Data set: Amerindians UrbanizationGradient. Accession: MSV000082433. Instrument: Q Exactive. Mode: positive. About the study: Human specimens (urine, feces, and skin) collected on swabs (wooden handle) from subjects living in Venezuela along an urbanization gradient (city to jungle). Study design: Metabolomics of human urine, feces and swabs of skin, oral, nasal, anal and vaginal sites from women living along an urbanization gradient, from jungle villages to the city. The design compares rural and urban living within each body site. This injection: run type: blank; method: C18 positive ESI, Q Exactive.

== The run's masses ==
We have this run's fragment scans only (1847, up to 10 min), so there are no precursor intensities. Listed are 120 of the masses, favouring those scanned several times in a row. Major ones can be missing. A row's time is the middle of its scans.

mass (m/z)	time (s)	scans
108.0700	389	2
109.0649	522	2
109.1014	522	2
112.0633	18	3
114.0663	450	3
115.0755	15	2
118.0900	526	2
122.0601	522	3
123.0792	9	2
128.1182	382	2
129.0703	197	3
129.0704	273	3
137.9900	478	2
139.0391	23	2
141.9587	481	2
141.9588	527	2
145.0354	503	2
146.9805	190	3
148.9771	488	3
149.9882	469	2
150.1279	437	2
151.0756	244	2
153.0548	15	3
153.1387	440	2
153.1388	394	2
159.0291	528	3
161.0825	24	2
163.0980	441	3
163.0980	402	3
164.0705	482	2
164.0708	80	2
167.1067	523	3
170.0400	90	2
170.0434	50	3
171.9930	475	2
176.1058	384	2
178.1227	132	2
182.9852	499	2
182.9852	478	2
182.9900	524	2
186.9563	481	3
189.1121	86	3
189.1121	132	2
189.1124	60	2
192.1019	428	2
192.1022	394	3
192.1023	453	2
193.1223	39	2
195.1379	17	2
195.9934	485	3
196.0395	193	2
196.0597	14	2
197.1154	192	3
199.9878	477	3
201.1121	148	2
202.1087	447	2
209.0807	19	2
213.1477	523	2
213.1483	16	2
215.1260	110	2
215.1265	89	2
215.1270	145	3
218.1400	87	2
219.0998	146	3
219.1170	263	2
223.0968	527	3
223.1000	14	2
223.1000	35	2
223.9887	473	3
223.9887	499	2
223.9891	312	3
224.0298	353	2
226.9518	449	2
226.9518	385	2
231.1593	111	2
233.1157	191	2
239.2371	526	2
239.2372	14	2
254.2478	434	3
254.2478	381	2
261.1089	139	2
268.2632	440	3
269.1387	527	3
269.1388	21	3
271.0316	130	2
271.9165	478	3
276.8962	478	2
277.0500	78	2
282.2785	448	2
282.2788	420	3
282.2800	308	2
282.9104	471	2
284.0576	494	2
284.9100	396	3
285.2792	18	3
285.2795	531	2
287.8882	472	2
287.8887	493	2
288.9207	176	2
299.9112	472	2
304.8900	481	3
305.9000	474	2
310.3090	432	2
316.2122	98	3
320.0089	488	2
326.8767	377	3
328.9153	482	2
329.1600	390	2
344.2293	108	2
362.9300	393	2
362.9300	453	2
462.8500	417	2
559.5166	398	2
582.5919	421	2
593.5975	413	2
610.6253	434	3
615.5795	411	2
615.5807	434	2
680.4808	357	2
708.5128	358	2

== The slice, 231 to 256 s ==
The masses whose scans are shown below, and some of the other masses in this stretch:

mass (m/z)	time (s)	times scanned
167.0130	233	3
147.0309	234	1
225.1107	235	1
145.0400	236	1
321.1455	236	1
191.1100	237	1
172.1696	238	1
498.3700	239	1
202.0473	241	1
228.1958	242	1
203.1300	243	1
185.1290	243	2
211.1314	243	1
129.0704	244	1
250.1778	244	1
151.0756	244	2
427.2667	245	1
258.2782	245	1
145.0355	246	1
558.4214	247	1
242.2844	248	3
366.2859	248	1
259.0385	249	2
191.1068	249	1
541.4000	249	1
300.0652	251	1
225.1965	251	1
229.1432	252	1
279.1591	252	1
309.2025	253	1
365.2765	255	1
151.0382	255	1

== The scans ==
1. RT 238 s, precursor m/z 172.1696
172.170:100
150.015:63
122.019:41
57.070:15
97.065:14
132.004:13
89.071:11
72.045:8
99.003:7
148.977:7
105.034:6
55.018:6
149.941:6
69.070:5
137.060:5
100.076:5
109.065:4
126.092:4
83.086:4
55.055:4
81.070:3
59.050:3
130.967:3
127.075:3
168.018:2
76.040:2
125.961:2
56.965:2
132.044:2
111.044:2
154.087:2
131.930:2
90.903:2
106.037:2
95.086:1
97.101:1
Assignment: Likely formula C10H21NO ([M+H]+, ion C10H22NO+). Much of the strong signal is not assigned to this ion.

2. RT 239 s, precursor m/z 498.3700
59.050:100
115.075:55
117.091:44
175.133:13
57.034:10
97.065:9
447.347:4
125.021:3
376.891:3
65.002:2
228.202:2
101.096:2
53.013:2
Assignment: Ranked ion formulas (unconfirmed): C28H53NO4P+ 0.65; C30H48N3O3+ 0.34. The first would be C28H52NO4P as [M+H]+. Under C28H53NO4P+: fragment formulas: 97.065 C6H9O+, 59.050 C3H7O+, 57.034 C3H5O+. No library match.

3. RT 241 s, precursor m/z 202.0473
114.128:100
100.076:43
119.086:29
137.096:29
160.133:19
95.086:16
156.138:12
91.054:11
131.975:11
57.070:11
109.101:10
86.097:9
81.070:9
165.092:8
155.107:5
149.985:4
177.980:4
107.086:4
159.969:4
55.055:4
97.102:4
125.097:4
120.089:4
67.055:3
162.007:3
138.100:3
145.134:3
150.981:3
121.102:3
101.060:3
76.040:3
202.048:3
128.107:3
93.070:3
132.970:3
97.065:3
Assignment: By mass alone: 91.054 C7H7+. No confident formula. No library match.

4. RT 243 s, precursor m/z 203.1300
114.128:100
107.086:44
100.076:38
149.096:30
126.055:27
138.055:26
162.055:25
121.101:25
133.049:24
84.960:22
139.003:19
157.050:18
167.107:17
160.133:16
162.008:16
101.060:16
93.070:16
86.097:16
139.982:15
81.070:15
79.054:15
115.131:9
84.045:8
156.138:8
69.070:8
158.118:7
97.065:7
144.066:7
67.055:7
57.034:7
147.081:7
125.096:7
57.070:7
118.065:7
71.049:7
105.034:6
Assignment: By mass alone: 149.096 C10H13O+, 125.096 C8H13O+, 118.065 C8H8N+, 114.128 C7H16N+, 97.065 C6H9O+, 86.097 C5H12N+, 81.070 C6H9+, 71.049 C4H7O+, 69.070 C5H9+, 67.055 C5H7+, 57.070 C4H9+, 57.034 C3H5O+. Possible markers: 86.097 (leucine or isoleucine immonium). No confident formula. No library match.

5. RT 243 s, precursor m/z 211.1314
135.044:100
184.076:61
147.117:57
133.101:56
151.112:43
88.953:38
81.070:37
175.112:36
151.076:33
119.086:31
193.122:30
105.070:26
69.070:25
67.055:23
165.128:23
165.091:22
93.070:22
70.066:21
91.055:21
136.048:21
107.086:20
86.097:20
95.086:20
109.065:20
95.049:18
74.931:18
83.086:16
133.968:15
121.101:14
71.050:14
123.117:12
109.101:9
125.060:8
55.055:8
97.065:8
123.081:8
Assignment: By mass alone: 151.112 C10H15O+, 147.117 C11H15+, 133.101 C10H13+, 125.060 C7H9O2+, 123.117 C9H15+, 123.081 C8H11O+, 121.101 C9H13+, 119.086 C9H11+, 109.101 C8H13+, 109.065 C7H9O+, 107.086 C8H11+, 105.070 C8H9+, 97.065 C6H9O+, 95.086 C7H11+, 95.049 C6H7O+, 93.070 C7H9+, 91.055 C7H7+, 86.097 C5H12N+, 83.086 C6H11+, 81.070 C6H9+, 71.050 C4H7O+, 69.070 C5H9+, 67.055 C5H7+, 55.055 C4H7+. Possible markers: 91.055 (benzyl or tropylium). No confident formula. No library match.

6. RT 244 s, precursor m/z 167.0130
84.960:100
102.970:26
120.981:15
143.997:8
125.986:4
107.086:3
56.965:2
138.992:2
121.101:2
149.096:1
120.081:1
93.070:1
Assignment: Reads as inorganic or metal-containing ion.

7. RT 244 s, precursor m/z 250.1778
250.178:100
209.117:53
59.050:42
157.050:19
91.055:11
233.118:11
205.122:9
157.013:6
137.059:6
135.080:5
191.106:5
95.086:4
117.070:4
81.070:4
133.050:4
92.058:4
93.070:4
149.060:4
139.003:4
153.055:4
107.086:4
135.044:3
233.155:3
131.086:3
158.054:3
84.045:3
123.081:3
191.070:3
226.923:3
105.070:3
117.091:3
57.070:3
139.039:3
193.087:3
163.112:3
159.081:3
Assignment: Ion formula C13H25NNaO2+; adduct and structure open. Another ion of the same compound would help confirm this.

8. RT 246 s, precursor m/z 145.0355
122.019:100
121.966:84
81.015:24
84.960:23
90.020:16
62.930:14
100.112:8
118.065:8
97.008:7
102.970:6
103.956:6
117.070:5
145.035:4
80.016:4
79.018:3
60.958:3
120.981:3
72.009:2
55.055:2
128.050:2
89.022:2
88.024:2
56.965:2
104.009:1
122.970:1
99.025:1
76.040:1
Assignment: No confident formula. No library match.

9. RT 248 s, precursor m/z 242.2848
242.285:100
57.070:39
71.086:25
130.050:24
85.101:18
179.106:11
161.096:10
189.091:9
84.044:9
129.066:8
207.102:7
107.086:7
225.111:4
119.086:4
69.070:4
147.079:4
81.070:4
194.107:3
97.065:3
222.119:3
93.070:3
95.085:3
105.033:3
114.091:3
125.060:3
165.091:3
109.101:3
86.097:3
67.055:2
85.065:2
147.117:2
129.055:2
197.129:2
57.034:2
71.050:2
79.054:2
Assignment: Ion formula C16H36N+; adduct and structure open.

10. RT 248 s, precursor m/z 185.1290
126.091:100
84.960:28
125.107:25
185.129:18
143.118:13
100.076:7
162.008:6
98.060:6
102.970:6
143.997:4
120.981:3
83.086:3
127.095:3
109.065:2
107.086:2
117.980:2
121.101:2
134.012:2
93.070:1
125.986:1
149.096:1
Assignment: [M+H]+ of C9H16N2O2; best candidate, uncertain: N-[3-(2-oxopyrrolidin-1-yl)propyl]acetamide, CC(=O)NCCCN1CCCC1=O.
Ranked candidates for C9H16N2O2 [M+H]+: N-[3-(2-oxopyrrolidin-1-yl)propyl]acetamide, CC(=O)NCCCN1CCCC1=O: 0.50; not listed: 0.50
Assigned peaks: 98.060 = C5H8NO+ (loss of C4H9NO); 100.076 = C5H10NO+ (loss of C4H7NO); 125.107 = C7H13N2+ (loss of C2H4O2); 126.091 = C7H12NO+ (loss of C2H5NO); 143.118 = C7H15N2O+ (loss of C2H2O); 185.129 = precursor

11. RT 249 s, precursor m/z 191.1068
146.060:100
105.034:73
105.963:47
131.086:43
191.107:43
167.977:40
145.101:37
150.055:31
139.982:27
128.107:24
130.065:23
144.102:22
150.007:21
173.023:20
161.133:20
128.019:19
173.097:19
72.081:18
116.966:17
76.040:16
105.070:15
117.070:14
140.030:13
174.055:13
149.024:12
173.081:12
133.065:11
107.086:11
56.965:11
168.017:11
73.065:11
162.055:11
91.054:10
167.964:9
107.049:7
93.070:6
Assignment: Ion formula probably C12H15O2+. Much of the strong signal is not assigned to this ion.

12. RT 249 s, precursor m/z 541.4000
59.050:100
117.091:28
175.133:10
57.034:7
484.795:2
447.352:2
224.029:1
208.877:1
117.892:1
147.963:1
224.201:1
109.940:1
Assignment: By mass alone: 117.091 C6H13O2+, 59.050 C3H7O+, 57.034 C3H5O+. No confident formula. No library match.

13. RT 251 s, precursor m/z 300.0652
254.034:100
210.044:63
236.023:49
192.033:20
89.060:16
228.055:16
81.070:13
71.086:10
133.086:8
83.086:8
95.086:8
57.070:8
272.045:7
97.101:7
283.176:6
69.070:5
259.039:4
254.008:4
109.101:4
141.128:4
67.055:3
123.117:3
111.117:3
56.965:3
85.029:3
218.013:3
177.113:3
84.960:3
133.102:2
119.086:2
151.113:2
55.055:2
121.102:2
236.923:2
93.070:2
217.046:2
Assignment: By mass alone: 97.101 C7H13+, 95.086 C7H11+, 89.060 C4H9O2+, 83.086 C6H11+, 81.070 C6H9+, 71.086 C5H11+, 69.070 C5H9+, 57.070 C4H9+. Possible markers: 89.060 (polyethylene glycol unit). No confident formula. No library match.

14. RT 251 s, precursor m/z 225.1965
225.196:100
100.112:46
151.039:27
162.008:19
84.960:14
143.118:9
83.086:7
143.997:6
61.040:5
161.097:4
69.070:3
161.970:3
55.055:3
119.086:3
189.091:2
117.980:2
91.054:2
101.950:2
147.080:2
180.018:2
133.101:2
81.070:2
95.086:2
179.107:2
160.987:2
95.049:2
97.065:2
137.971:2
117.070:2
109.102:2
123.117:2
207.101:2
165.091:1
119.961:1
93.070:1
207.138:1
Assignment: [M+H]+ of C13H24N2O; best candidate, uncertain: Dicyclohexylurea, O=C(NC1CCCCC1)NC1CCCCC1.
Ranked candidates for C13H24N2O [M+H]+: Dicyclohexylurea, O=C(NC1CCCCC1)NC1CCCCC1: 0.65; not listed: 0.35
Assigned peaks: 55.055 = C4H7+; 69.070 = C5H9+; 81.070 = C6H9+; 83.086 = C6H11+; 91.054 = C7H7+; 95.049 = C6H7O+; 95.086 = C7H11+; 97.065 = C6H9O+; 100.112 = C6H14N+; 119.086 = C9H11+; 133.101 = C10H13+; 143.118 = C7H15N2O+ (loss of C6H10); 225.196 = precursor

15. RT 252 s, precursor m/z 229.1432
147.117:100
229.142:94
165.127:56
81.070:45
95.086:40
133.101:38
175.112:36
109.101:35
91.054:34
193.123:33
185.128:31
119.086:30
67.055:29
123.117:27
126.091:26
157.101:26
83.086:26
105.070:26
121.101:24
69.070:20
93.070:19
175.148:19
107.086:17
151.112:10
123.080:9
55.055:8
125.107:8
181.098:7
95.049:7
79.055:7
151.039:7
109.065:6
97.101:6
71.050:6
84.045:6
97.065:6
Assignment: Neutral losses: 3 H2O to 175.112, CH2O2 + H2O to 165.127, C6H10O4 to 83.086. By mass alone: 165.127 C11H17O+, 151.112 C10H15O+, 125.107 C7H13N2+, 123.117 C9H15+, 121.101 C9H13+, 109.101 C8H13+, 109.065 C7H9O+, 107.086 C8H11+, 97.101 C7H13+, 97.065 C6H9O+, 95.086 C7H11+, 93.070 C7H9+, 83.086 C6H11+, 81.070 C6H9+, 79.055 C6H7+, 71.050 C4H7O+, 69.070 C5H9+, 67.055 C5H7+, 55.055 C4H7+. No confident formula. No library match.

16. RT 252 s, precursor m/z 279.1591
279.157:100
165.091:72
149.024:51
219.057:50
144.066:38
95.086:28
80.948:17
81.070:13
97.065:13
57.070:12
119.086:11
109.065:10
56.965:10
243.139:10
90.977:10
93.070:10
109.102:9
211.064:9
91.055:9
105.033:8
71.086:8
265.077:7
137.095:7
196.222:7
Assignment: Neutral losses: 2 H2O to 243.139. By mass alone: 119.086 C9H11+, 109.102 C8H13+, 109.065 C7H9O+, 97.065 C6H9O+, 95.086 C7H11+, 93.070 C7H9+, 91.055 C7H7+, 81.070 C6H9+, 71.086 C5H11+, 57.070 C4H9+. No confident formula. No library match.

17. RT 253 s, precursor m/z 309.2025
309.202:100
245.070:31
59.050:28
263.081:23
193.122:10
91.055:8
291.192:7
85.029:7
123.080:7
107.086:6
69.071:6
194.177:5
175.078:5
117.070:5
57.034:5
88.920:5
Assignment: Neutral losses: H2O to 291.192. By mass alone: 107.086 C8H11+, 91.055 C7H7+, 85.029 C4H5O2+, 69.071 C5H9+, 59.050 C3H7O+. Possible markers: 91.055 (benzyl or tropylium). No confident formula. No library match.

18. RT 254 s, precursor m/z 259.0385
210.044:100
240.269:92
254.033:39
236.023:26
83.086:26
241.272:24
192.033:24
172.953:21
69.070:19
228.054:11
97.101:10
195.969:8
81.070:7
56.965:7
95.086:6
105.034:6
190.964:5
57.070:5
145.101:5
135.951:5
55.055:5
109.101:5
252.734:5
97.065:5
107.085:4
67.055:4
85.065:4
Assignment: By mass alone: 95.086 C7H11+, 83.086 C6H11+, 81.070 C6H9+, 69.070 C5H9+, 57.070 C4H9+. No confident formula. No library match.

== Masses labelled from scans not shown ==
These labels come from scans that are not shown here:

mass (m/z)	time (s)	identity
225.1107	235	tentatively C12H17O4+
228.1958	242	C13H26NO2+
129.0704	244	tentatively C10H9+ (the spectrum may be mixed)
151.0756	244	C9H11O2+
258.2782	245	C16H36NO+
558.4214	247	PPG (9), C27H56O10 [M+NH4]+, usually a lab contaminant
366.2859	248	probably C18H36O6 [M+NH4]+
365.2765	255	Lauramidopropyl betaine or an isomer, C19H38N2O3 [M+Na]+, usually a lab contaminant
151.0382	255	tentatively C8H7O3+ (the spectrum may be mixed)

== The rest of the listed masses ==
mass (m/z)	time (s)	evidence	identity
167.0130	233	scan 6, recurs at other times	probably an inorganic or metal-containing ion (perhaps background, or a peak's tail)
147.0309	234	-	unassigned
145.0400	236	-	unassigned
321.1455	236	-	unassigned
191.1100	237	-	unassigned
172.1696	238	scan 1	probably C10H21NO [M+H]+ (the spectrum may be mixed)
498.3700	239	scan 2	unassigned
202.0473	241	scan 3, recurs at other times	unassigned (perhaps background, or a peak's tail)
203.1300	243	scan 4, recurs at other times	unassigned (perhaps background, or a peak's tail)
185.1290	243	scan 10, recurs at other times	tentatively N-[3-(2-oxopyrrolidin-1-yl)propyl]acetamide, C9H16N2O2 [M+H]+ (perhaps background, or a peak's tail)
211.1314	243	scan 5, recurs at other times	unassigned (perhaps background, or a peak's tail)
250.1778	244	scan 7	probably C13H25NNaO2+
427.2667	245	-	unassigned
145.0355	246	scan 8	unassigned
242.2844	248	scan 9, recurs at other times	probably C16H36N+ (perhaps background, or a peak's tail)
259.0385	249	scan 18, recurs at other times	unassigned (perhaps background, or a peak's tail)
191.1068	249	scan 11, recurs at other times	tentatively C12H15O2+ (the spectrum may be mixed) (perhaps background, or a peak's tail)
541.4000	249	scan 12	unassigned
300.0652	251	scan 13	unassigned
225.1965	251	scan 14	tentatively Dicyclohexylurea, C13H24N2O [M+H]+, usually a lab contaminant
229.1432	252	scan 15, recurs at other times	unassigned (perhaps background, or a peak's tail)
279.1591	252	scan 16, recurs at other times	unassigned (perhaps background, or a peak's tail)
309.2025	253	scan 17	unassigned